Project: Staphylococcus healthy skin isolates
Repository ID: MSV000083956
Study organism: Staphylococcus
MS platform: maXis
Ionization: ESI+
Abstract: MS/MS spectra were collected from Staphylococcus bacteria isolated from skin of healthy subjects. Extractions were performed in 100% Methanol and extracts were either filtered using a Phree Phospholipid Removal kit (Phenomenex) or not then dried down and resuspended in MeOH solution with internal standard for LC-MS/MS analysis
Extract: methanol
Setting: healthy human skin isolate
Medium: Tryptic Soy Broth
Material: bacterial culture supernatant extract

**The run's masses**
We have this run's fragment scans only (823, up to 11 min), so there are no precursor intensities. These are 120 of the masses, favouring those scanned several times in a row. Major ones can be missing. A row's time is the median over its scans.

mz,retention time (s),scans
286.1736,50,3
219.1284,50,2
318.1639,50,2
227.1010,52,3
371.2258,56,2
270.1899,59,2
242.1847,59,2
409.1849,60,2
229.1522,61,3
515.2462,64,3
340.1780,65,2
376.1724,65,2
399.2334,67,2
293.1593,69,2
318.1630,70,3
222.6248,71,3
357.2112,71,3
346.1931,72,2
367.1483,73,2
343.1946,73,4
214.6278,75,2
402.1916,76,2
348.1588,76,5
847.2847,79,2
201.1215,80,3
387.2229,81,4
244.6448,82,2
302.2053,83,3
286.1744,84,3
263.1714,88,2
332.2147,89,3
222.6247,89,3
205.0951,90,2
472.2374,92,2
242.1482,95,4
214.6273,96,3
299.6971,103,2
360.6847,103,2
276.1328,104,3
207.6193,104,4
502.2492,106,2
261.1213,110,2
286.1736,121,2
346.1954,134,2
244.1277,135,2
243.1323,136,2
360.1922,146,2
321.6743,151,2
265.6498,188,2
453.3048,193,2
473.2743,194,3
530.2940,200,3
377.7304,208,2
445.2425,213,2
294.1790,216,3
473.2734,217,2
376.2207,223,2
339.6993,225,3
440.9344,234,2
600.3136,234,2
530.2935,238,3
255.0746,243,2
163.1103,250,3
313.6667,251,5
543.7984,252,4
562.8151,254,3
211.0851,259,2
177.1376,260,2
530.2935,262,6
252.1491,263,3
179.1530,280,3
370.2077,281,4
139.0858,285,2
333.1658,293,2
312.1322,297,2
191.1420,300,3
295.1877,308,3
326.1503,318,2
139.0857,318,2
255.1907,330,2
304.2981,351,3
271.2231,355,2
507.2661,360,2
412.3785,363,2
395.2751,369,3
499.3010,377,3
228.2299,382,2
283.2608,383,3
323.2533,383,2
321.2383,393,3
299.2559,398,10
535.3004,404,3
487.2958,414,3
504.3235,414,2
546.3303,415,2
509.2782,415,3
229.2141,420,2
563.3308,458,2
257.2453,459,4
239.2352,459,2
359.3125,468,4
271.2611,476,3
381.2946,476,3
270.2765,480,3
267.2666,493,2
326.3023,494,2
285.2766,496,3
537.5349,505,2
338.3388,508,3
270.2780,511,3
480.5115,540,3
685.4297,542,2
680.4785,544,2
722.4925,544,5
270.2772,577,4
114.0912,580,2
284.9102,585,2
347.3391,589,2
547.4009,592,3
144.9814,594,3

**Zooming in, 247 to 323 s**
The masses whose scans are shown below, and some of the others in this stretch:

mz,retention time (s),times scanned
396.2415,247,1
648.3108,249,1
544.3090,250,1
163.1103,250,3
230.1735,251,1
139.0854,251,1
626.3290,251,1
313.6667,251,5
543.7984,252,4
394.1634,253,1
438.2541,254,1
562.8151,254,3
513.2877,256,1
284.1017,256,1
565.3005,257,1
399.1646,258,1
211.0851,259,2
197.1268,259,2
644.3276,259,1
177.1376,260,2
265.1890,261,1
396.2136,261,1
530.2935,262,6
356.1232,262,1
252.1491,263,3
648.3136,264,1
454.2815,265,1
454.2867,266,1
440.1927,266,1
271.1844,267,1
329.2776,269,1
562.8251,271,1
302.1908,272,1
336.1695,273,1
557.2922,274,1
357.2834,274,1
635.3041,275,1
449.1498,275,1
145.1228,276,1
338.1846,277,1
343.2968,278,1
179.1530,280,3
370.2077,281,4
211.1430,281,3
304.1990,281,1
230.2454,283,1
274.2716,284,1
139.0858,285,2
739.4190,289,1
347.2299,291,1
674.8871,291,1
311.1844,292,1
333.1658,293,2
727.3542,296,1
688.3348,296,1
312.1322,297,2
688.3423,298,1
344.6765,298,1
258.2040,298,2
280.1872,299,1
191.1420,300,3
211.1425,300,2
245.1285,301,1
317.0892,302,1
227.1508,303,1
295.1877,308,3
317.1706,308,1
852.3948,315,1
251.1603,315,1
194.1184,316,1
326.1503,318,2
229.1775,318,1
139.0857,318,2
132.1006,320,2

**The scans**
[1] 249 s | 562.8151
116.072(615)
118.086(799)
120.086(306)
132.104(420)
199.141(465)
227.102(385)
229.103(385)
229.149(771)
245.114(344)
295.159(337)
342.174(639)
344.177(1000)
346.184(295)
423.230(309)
Small ions: 118.086 C5H12NO2+, 116.072 C5H10NO2+. No formula scored well. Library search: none.

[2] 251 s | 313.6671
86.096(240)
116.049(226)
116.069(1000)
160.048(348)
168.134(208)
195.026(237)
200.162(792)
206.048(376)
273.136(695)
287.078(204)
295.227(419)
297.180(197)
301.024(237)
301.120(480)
Small ions: 86.096 C5H12N+. No formula scored well. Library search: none.

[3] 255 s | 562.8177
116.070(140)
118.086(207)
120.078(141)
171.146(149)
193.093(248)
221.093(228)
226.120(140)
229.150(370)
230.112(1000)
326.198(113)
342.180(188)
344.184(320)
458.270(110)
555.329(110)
Small ions: 118.086 C5H12NO2+, 116.070 C5H10NO2+. No formula scored well. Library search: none.

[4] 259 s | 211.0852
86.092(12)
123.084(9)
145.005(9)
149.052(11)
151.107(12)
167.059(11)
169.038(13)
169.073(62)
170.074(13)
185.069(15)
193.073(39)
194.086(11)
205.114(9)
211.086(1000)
Tentative composition C13H11N2O+.

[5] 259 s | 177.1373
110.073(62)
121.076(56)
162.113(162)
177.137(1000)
Ion C11H17N2+, likely [M+H]+ of C11H16N2; structure open.
Candidates for C11H16N2 [M+H]+, with the chance of each: 4-tert-butylbenzenecarboximidamide, CC(C)(C)c1ccc(C(=N)N)cc1: 10%; 1,3,3-trimethyl-2H-indol-5-amine, CN1CC(C)(C)c2cc(N)ccc21: 3%; 6,6-dimethyl-7,8-dihydro-5H-quinolin-3-amine, CC1(C)CCc2ncc(N)cc2C1: 3%; none of these: 84%
Assigned peaks: 177.137 C11H17N2+ (precursor); 121.076 C7H9N2+ (loss of C4H8)

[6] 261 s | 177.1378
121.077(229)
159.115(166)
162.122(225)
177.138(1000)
Tentative composition C11H17N2+.

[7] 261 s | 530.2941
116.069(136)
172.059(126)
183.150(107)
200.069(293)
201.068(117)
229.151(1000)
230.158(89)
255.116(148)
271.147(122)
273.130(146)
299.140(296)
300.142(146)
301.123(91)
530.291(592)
Small ions: 116.069 C5H10NO2+. No formula scored well. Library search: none.

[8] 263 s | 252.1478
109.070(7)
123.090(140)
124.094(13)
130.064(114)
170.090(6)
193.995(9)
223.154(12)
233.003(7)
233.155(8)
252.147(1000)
Ion C16H18N3+, likely [M+H]+ of C16H17N3; structure open. Class: Indoles and derivatives.
Assigned peaks: 252.147 C16H18N3+ (precursor); 130.064 C9H8N+; 123.090 C7H11N2+

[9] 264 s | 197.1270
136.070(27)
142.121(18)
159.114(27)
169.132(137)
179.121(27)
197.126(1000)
Tentative composition C10H17N2O2+.
Assigned peaks: 197.126 C10H17N2O2+ (precursor); 169.132 C9H17N2O+ (loss of CO); 159.114 C7H15N2O2+ (loss of C3H2); 142.121 C8H16NO+ (loss of C2HNO)

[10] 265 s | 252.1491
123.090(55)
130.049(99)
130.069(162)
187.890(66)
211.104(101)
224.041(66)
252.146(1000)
The ion is C16H18N3+. This scan alone may not settle the call.

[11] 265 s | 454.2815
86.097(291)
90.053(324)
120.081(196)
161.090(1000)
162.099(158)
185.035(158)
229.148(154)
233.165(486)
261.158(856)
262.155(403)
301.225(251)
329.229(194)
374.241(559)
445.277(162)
Small ions: 161.090 C6H13N2O3+, 120.081 C8H10N+, 86.097 C5H12N+. No formula scored well. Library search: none.

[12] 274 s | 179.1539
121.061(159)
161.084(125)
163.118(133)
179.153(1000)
Tentative composition C11H19N2+. This scan alone may not settle the call.

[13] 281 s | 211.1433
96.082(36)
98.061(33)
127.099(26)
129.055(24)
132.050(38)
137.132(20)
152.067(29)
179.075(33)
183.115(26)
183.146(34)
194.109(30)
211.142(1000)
The ion is C11H19N2O2+. This scan alone may not settle the call.

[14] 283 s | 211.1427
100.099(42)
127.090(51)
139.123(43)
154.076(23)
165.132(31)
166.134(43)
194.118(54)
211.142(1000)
The ion is C11H19N2O2+. This scan alone may not settle the call.

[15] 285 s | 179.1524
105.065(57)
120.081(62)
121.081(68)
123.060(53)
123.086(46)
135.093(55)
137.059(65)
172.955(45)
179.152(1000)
Tentative composition C11H19N2+. This scan alone may not settle the call.

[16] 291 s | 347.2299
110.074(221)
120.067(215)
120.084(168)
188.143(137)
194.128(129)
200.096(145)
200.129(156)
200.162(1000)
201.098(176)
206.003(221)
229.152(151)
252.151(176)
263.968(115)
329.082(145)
Tentative formulas, best first: C20H31N2O3+ 0.09. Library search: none.

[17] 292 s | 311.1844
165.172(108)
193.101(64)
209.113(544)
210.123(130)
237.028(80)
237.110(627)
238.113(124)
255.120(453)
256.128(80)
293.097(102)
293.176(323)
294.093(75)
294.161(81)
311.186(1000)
Tentative composition C17H27O5+. This scan alone may not settle the call.
Assigned peaks: 311.186 C17H27O5+ (precursor); 293.176 C17H25O4+ (loss of H2O); 255.120 C13H19O5+ (loss of C4H8); 237.110 C13H17O4+ (loss of C4H10O); 193.101 C15H13+

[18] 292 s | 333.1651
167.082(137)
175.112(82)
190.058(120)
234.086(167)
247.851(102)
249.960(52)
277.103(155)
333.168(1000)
Tentative composition C17H26NaO5+. This ion alone may not settle the call.
Assigned peaks: 333.168 C17H26NaO5+ (precursor); 277.103 C13H18NaO5+ (loss of C4H8); 175.112 C12H15O+

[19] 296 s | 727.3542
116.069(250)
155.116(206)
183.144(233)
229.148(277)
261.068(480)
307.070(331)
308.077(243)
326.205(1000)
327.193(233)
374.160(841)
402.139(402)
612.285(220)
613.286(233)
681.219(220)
Small ions: 116.069 C5H10NO2+. No formula scored well. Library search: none.

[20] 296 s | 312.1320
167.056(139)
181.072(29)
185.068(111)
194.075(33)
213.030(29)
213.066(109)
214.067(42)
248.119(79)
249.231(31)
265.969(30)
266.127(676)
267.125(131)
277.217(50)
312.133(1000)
Ion C17H18N3O3+, likely [M+H]+ of C17H17N3O3; structure open.
Candidates for C17H17N3O3 [M+H]+, with the chance of each: CC(C)C(NC(=O)c1nccc2c1[nH]c1ccccc12)C(=O)O (in silico): 9%; CC(C)C(NC(=O)c1cc2c(cn1)[nH]c1ccccc12)C(=O)O: 5%; none of these: 86%
Assigned peaks: 312.133 C17H18N3O3+ (precursor); 266.127 C16H16N3O+ (loss of CH2O2); 248.119 C16H14N3+ (loss of CH2O2 + H2O); 213.066 C12H9N2O2+ (loss of C5H9NO)

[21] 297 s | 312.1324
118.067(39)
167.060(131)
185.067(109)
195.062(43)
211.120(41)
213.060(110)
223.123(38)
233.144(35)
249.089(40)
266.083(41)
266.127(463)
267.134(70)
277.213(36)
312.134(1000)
Ion C17H18N3O3+, likely [M+H]+ of C17H17N3O3; structure open.
Candidates for C17H17N3O3 [M+H]+, with the chance of each: CC(C)C(NC(=O)c1nccc2c1[nH]c1ccccc12)C(=O)O (in silico): 9%; CC(C)C(NC(=O)c1cc2c(cn1)[nH]c1ccccc12)C(=O)O: 5%; none of these: 86%
Assigned peaks: 312.134 C17H18N3O3+ (precursor); 266.127 C16H16N3O+ (loss of CH2O2); 266.083 C16H12NO3+ (loss of CH6N2); 223.123 C15H15N2+ (loss of C2H3NO3); 167.060 C11H7N2+; 118.067 C8H8N+

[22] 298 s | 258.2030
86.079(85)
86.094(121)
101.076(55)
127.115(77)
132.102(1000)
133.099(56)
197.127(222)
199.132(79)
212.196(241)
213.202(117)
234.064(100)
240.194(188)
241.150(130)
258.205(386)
Ion C14H28NO3+, likely [M+H]+ of C14H27NO3; structure open. This scan alone may not settle the call.
Assigned peaks: 258.205 C14H28NO3+ (precursor); 240.194 C14H26NO2+ (loss of H2O); 199.132 C11H19O3+ (loss of C3H9N); 133.099 C10H13+; 132.102 C6H14NO2+

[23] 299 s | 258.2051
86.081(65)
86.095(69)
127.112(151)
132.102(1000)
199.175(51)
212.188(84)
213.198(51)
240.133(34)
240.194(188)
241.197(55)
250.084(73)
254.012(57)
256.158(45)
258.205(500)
Ion C14H28NO3+, likely [M+H]+ of C14H27NO3; structure open. This scan alone may not settle the call.
Assigned peaks: 258.205 C14H28NO3+ (precursor); 240.194 C14H26NO2+ (loss of H2O); 132.102 C6H14NO2+; 127.112 C8H15O+; 86.095 C5H12N+

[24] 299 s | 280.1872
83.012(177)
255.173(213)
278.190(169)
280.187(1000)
Comes out with scan 22, and the two masses fit one molecule, C14H27NO3, as [M+H]+ there and [M+Na]+ here. So this ion is probably C14H27NNaO3+.

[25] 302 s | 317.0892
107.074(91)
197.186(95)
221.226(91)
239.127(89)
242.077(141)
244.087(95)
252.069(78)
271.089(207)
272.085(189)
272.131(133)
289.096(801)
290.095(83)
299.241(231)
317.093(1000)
The ion is C19H13N2O3+. This scan alone may not settle the call.

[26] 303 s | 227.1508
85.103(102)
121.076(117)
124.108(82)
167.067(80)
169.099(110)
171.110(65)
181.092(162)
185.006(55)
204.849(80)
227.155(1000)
Tentative composition C15H19N2+. This scan alone may not settle the call.

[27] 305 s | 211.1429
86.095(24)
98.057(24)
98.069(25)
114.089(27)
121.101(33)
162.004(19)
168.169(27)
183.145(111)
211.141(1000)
Ion C11H19N2O2+, likely [M+H]+ of C11H18N2O2; structure open.

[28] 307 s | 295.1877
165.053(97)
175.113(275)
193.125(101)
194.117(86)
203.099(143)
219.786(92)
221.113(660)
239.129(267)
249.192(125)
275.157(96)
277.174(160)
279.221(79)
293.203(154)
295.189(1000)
The ion is C17H27O4+. This scan alone may not settle the call.

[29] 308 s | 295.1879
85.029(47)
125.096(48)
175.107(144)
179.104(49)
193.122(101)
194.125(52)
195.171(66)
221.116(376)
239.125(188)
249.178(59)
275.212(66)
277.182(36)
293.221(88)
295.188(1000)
Tentative composition C17H27O4+.
Assigned peaks: 295.188 C17H27O4+ (precursor); 277.182 C17H25O3+ (loss of H2O); 239.125 C13H19O4+ (loss of C4H8); 221.116 C13H17O3+ (loss of C4H10O); 193.122 C12H17O2+; 125.096 C8H13O+; 85.029 C4H5O2+

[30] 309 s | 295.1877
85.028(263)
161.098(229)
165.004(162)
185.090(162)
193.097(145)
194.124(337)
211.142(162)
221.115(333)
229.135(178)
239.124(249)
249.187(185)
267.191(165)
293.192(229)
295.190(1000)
The ion is C17H27O4+. This scan alone may not settle the call.

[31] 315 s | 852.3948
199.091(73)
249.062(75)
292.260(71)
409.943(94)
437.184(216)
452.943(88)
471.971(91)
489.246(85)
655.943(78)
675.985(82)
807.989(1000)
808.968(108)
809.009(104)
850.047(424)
Tentative composition C48H60NaO12+. The selected precursor is its M+1 isotope peak.

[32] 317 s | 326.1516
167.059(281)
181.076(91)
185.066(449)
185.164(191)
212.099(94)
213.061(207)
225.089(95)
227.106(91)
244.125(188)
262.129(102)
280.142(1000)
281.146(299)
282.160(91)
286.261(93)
Ion C18H20N3O3+, likely [M+H]+ of C18H19N3O3; structure open. This scan alone may not settle the call.
Assigned peaks: 282.160 C17H20N3O+ (loss of CO2); 280.142 C17H18N3O+ (loss of CH2O2); 227.106 C15H15O2+ (loss of C3H5N3O); 225.089 C15H13O2+; 181.076 C12H9N2+; 167.059 C11H7N2+

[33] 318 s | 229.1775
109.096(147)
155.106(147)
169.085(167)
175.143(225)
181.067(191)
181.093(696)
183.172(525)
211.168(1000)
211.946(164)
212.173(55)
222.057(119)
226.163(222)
Tentative composition C13H25O3+. This scan alone may not settle the call.

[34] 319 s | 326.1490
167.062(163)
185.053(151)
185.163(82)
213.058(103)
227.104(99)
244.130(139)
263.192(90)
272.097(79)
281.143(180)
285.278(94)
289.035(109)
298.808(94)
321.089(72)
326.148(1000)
Tentative composition C18H20N3O3+. This scan alone may not settle the call.

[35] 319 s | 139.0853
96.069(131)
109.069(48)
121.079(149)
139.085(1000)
The ion is C7H11N2O+. This scan alone may not settle the call.

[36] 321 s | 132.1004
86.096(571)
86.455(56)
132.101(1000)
Ion C6H14NO2+, likely [M+H]+ of C6H13NO2; structure open. This scan alone may not settle the call.
Candidates for C6H13NO2 [M+H]+, with the chance of each: Leucine, CC(C)CC(N)C(=O)O: 45%; Isoleucine, CCC(C)C(N)C(=O)O: 7%; none of these: 48%
Assigned peaks: 132.101 C6H14NO2+ (precursor); 86.096 C5H12N+ (loss of CH2O2)

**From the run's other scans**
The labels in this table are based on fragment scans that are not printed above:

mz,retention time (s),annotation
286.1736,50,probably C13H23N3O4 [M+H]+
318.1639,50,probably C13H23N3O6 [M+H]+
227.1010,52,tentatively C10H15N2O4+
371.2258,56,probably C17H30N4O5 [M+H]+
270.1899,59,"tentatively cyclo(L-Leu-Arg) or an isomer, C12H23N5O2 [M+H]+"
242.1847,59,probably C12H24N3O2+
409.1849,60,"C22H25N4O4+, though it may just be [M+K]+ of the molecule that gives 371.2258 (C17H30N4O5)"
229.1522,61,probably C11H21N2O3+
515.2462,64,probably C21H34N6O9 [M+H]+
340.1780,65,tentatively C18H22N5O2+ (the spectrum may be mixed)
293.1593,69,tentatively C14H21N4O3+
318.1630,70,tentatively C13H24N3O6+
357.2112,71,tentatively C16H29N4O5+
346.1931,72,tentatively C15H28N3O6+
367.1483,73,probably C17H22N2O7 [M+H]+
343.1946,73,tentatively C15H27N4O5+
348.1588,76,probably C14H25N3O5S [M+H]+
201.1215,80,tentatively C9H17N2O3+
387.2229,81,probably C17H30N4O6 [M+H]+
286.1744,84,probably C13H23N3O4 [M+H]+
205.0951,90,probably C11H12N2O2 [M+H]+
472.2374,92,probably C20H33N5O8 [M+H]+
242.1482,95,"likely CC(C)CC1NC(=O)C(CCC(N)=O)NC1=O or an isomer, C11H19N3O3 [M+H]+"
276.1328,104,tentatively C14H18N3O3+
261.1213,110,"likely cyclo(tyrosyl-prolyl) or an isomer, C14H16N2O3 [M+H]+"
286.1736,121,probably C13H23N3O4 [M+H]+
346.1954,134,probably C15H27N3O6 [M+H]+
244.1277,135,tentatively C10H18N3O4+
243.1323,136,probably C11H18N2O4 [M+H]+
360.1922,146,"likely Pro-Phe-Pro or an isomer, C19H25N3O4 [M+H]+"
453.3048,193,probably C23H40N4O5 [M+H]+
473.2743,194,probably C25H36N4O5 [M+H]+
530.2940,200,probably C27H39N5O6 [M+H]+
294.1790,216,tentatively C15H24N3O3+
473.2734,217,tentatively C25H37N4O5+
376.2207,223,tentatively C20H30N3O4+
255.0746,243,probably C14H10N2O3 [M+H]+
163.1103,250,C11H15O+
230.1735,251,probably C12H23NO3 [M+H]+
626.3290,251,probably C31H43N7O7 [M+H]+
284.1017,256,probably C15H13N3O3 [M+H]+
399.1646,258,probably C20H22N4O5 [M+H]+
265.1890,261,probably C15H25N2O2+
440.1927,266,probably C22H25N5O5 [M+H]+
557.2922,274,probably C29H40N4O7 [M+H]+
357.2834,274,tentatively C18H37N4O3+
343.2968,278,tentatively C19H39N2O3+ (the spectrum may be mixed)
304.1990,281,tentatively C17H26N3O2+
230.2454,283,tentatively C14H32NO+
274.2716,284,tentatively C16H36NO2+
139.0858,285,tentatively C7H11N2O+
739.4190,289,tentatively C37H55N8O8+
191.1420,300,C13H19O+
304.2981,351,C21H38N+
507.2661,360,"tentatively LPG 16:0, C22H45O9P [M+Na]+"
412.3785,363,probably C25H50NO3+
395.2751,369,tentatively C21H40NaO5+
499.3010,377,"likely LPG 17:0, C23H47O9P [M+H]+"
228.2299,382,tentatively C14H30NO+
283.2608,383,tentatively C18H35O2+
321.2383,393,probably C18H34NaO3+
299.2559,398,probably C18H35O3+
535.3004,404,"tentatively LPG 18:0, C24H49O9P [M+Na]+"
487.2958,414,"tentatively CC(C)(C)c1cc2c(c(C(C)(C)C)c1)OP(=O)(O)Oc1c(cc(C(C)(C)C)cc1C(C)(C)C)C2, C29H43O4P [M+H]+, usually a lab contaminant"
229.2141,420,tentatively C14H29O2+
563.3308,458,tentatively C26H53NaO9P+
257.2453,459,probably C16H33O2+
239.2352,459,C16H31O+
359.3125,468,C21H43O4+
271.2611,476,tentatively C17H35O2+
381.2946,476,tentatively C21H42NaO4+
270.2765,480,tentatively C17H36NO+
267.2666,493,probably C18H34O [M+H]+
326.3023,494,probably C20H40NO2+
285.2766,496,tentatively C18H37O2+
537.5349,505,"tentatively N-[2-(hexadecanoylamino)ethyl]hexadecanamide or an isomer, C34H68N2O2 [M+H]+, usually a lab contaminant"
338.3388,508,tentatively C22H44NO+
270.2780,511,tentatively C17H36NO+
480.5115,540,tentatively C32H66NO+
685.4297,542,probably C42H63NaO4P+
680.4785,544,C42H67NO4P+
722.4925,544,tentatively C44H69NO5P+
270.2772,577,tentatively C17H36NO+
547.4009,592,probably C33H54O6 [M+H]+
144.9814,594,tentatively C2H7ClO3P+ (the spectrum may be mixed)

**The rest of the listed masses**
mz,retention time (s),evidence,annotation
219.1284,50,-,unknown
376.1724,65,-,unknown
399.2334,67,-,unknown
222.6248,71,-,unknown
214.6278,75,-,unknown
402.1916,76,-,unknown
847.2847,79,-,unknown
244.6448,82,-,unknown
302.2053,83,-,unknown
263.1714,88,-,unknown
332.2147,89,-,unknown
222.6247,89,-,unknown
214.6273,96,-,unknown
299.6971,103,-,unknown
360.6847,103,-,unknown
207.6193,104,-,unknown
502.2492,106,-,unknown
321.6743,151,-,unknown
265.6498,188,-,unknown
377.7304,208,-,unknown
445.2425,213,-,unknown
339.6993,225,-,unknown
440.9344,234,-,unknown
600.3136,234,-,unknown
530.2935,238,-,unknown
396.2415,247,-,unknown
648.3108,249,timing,probably [M+Na]+ of the molecule that gives 626.3290 (C31H43N7O7)
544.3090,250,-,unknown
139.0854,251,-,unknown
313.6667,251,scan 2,unknown
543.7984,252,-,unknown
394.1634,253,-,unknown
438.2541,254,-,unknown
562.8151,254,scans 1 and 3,unknown
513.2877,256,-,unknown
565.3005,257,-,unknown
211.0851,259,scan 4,tentatively C13H11N2O+
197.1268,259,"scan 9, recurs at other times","tentatively C10H17N2O2+ (perhaps background, or a peak's tail)"
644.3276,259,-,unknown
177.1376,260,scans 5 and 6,probably C11H16N2 [M+H]+
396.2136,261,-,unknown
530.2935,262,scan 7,unknown
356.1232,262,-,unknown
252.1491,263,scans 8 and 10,probably C16H17N3 [M+H]+
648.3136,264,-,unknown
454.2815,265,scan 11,unknown
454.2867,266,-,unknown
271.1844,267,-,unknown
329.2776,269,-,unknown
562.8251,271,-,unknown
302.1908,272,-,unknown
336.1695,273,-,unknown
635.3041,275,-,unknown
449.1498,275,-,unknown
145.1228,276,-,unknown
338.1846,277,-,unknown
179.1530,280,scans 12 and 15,tentatively C11H19N2+
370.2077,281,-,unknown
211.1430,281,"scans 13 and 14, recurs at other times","probably C11H19N2O2+ (perhaps background, or a peak's tail)"
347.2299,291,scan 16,unknown
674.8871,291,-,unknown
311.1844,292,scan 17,tentatively C17H27O5+
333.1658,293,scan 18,tentatively C17H26NaO5+
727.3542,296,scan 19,unknown
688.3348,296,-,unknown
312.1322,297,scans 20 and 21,probably C17H17N3O3 [M+H]+
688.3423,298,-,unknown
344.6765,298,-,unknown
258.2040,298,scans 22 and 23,probably C14H27NO3 [M+H]+
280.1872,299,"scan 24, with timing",probably [M+Na]+ of the molecule that gives 258.2040 (C14H27NO3)
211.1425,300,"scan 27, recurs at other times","probably C11H18N2O2 [M+H]+ (perhaps background, or a peak's tail)"
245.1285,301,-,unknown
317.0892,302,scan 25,probably C19H13N2O3+
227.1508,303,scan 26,tentatively C15H19N2+
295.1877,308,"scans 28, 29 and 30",probably C17H27O4+
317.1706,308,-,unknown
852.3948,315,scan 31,perhaps an isotope peak of C48H60NaO12+
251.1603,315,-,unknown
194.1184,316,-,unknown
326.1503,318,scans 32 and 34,probably C18H19N3O3 [M+H]+
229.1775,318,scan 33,tentatively C13H25O3+
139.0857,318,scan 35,probably C7H11N2O+
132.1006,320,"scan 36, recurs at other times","probably C6H13NO2 [M+H]+ (perhaps background, or a peak's tail)"
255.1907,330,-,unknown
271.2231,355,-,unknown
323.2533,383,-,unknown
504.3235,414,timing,"probably [M+NH4]+ of the molecule that gives 487.2958 (C29H43O4P), usually a lab contaminant"
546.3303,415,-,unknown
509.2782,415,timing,"probably [M+Na]+ of the molecule that gives 487.2958 (C29H43O4P), usually a lab contaminant"
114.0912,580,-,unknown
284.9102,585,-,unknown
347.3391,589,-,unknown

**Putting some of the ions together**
- At 251 s, 2 masses probably come from one molecule, C31H43N7O7: 626.3290 [M+H]+ and 648.3108 [M+Na]+.
- At 298 s, 2 masses probably come from one molecule, C14H27NO3: 258.2040 [M+H]+ and 280.1872 [M+Na]+.
- At 414 s, 3 masses probably come from one molecule, tentatively CC(C)(C)c1cc2c(c(C(C)(C)C)c1)OP(=O)(O)Oc1c(cc(C(C)(C)C)cc1C(C)(C)C)C2 (C29H43O4P), usually a lab contaminant: 487.2958 [M+H]+, 509.2782 [M+Na]+ and 504.3235 [M+NH4]+.